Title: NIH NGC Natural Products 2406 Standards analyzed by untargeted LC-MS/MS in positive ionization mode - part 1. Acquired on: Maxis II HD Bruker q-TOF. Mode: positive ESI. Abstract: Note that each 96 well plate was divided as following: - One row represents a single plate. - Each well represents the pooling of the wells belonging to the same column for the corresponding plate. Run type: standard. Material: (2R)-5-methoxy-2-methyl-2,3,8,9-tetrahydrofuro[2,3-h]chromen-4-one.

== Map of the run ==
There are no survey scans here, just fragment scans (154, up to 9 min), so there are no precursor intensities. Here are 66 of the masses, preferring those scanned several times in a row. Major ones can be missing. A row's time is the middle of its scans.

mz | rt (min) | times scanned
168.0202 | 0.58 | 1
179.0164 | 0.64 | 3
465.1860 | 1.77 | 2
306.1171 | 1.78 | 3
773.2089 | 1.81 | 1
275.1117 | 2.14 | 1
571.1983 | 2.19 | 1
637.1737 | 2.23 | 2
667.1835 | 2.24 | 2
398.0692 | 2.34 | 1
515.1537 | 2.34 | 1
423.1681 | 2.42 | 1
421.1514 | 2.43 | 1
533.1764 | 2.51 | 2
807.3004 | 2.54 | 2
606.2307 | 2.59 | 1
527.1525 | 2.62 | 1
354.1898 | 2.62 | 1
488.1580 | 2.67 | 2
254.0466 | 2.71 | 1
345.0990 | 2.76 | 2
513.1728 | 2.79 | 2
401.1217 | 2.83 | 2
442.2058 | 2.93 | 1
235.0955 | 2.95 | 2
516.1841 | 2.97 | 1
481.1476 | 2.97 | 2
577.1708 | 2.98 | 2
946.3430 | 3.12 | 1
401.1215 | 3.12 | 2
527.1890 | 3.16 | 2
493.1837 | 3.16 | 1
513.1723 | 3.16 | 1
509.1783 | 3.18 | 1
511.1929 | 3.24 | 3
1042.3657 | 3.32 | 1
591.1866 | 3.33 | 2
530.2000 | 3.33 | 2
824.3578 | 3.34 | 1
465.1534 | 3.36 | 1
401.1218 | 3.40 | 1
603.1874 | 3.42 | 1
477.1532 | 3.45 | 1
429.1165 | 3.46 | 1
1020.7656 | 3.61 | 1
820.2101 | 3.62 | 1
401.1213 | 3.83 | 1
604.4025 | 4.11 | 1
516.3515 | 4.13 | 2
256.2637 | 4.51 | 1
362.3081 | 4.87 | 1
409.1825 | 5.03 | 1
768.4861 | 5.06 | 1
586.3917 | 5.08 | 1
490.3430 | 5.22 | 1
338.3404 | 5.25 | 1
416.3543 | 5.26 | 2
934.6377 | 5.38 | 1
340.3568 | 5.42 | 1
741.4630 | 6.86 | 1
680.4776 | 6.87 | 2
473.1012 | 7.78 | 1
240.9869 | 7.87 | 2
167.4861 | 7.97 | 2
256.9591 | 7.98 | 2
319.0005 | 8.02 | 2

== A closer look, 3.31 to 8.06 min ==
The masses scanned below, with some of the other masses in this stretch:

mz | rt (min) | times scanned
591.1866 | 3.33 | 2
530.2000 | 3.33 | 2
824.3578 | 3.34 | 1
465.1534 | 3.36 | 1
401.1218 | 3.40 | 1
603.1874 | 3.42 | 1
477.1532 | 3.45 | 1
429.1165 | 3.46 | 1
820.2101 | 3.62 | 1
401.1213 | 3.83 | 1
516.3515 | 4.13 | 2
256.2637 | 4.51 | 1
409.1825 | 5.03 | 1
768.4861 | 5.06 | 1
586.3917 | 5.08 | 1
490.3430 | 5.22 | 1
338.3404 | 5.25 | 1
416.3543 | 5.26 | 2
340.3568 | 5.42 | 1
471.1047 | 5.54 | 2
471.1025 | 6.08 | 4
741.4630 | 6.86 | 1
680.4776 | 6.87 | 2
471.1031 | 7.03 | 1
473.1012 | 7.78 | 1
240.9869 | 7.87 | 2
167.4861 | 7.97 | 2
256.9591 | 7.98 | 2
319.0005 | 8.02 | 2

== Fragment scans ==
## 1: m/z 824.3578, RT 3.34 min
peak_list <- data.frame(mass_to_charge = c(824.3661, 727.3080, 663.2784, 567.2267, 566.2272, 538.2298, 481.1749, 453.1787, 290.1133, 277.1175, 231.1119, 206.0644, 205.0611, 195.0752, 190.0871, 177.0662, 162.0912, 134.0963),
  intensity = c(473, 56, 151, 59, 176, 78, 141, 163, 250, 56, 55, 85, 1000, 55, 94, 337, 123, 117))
[M+H]+ of C43H49N7O10; probably Virginiamycin S1, CCC1NC(=O)C(NC(=O)c2ncccc2O)C(C)OC(=O)C(c2ccccc2)NC(=O)C2CC(=O)CCN2C(=O)C(Cc2ccccc2)N(C)C(=O)C2CCCN2C1=O or a near isomer. Estimated probability 0.83. Likely class: Peptidomimetics.
Annotated peaks:
  134.0963 = C9H12N+
  162.0912 = C10H12NO+
  177.0662 = C9H9N2O2+
  190.0871 = C11H12NO2+
  205.0611 = C10H9N2O3+
  231.1119 = C13H15N2O2+
  727.3080 = C38H43N6O9+ (C5H7NO lost)
  824.3661 = C43H50N7O10+ (precursor)

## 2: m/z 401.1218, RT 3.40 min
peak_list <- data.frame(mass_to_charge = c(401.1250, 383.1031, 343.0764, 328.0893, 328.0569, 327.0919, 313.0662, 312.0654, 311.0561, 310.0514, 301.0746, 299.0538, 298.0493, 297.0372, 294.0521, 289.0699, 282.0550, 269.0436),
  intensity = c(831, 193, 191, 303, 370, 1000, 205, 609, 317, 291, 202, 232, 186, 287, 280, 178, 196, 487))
Likely formula C21H20O8 ([M+H]+, ion C21H21O8+). Estimated probability 0.77.
Annotated peaks:
  269.0436 = C15H9O5+
  289.0699 = C15H13O6+
  297.0372 = C16H9O6+
  299.0538 = C16H11O6+
  311.0561 = C17H11O6+ (C4H10O2 lost)
  401.1250 = C21H21O8+ (precursor)

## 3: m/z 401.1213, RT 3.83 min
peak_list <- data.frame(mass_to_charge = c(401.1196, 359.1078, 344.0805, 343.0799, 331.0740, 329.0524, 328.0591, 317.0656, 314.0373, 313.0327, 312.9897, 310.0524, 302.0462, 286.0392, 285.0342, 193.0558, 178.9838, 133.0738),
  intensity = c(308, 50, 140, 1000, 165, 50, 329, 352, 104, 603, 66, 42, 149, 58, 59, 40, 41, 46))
Likely formula C21H20O8 ([M+H]+, ion C21H21O8+). Estimated probability 0.92. Likely class: Benzopyrans.
Annotated peaks:
  178.9838 = C4H3O8+
  313.0327 = C16H9O7+ (C5H12O lost)
  317.0656 = C16H13O7+ (C5H8O lost)
  343.0799 = C18H15O7+ (C3H6O lost)
  401.1196 = C21H21O8+ (precursor)
Candidates for C21H20O8 [M+H]+, with the chance of each:
  COc1c2c(c(O)c3c(=O)c4c(OC)c(O)ccc4oc13)C1CCCC(C)(O2)O1 27%
  COc1ccc(O)c2c(=O)c3c(O)c4c(c(OC)c3oc12)OC1(C)CCCC4O1 (in silico) 4%
  other 69%

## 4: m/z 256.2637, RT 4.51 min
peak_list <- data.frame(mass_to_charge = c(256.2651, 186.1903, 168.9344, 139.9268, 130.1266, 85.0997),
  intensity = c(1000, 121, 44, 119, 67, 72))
Tentative composition C16H34NO+.

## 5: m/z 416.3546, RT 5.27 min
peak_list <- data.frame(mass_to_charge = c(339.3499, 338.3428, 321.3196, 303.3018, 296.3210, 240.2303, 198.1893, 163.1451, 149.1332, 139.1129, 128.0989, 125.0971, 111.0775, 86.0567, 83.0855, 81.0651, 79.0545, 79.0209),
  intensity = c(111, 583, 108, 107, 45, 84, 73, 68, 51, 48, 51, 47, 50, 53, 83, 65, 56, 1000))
Tentative composition C27H46NO2+. Some main peaks are unassigned, so the spectrum may be mixed.

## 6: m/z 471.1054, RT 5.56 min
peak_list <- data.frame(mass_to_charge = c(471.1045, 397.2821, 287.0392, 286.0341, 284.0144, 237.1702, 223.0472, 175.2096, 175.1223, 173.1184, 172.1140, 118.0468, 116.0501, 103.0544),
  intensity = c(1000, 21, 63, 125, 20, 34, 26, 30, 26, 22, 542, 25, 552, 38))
Probably not a sample metabolite as such: aluminium adduct ion, AlC17H25O12Na+. Estimated probability 0.61.

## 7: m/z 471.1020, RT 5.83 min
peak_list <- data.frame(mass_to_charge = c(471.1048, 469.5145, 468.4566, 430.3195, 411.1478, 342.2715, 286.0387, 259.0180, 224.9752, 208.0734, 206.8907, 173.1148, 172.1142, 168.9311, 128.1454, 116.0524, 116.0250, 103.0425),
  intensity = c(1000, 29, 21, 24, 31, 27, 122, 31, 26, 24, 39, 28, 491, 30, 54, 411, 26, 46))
Probably not a sample metabolite as such: aluminium adduct ion, AlC17H25O12Na+. Estimated probability 0.61.

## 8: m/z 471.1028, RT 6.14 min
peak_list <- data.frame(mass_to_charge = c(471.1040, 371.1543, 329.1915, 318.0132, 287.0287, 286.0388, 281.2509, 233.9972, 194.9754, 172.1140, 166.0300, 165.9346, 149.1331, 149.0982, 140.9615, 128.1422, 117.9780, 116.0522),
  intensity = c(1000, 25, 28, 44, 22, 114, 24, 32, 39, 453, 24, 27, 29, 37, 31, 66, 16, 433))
Probably not a sample metabolite as such: aluminium adduct ion, AlC17H25O12Na+. Estimated probability 0.61.

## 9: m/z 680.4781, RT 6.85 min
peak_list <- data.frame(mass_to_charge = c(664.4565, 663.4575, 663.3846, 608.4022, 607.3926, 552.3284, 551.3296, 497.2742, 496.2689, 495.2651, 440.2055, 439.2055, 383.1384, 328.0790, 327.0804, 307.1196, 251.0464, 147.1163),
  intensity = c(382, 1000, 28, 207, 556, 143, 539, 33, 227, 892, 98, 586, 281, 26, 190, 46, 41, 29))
Composition C42H67NO4P+; not identified further. Estimated probability 0.94. Likely class: Organic phosphoric acids and derivatives.
Annotated peaks:
  383.1384 = C22H24O4P+
  439.2055 = C26H32O4P+
  495.2651 = C30H40O4P+
  551.3296 = C34H48O4P+
  552.3284 = C33H47NO4P+
  607.3926 = C38H56O4P+ (C4H11N lost)
  663.4575 = C42H64O4P+ (NH3 lost)
  664.4565 = C41H63NO4P+ (CH4 lost)

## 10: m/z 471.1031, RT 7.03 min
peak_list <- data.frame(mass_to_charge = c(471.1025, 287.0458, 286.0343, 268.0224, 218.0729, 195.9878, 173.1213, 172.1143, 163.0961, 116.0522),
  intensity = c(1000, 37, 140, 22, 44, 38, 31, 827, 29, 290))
Probably not a sample metabolite as such: aluminium adduct ion, AlC17H25O12Na+. Estimated probability 0.61.

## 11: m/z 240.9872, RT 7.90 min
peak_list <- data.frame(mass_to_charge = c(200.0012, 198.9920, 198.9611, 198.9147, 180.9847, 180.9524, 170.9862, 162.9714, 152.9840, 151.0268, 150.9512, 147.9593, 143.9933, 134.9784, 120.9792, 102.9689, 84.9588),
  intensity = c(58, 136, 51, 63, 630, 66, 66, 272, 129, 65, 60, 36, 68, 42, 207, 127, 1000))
Likely inorganic or metal-containing ion. Estimated probability 0.80.

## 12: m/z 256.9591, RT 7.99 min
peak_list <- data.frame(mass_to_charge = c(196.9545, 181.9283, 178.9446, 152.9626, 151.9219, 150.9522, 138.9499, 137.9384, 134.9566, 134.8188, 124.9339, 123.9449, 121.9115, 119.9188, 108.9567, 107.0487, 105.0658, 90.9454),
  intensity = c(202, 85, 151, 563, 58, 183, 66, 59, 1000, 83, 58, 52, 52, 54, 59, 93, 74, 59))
Likely inorganic or metal-containing ion. Estimated probability 0.80.

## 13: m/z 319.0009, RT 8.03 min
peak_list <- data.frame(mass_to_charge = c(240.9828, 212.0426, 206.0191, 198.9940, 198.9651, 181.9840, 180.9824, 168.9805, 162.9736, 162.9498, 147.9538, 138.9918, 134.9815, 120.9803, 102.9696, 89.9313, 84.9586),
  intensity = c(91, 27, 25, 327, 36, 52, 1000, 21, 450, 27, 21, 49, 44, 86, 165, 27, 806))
Likely inorganic or metal-containing ion. Estimated probability 0.80.

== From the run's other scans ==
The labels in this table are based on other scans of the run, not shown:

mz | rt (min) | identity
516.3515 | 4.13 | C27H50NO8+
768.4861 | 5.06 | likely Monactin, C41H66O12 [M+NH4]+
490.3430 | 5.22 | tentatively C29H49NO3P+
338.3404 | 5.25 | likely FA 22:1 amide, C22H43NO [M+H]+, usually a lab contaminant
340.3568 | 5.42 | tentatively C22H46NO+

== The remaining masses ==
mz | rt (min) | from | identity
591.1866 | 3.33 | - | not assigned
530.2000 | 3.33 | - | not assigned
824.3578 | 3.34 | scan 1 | likely Virginiamycin S1 or an isomer, C43H49N7O10 [M+H]+
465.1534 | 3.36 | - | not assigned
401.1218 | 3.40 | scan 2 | probably C21H20O8 [M+H]+
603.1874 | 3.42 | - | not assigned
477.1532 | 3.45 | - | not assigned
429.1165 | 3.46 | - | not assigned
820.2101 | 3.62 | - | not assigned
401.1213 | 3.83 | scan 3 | probably C21H20O8 [M+H]+
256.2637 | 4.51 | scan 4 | tentatively C16H34NO+
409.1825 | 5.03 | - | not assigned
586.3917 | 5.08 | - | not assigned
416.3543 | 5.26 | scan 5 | tentatively C27H46NO2+ (the spectrum may be mixed)
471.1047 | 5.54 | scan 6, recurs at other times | probably an aluminium adduct ion (perhaps background, or a peak's tail)
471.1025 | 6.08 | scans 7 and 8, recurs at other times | probably an aluminium adduct ion (perhaps background, or a peak's tail)
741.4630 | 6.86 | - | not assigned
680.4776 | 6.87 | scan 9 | C42H67NO4P+
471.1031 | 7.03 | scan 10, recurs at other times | probably an aluminium adduct ion (perhaps background, or a peak's tail)
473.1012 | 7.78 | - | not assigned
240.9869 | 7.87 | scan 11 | probably an inorganic or metal-containing ion
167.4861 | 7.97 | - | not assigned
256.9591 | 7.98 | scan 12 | probably an inorganic or metal-containing ion
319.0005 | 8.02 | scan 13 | probably an inorganic or metal-containing ion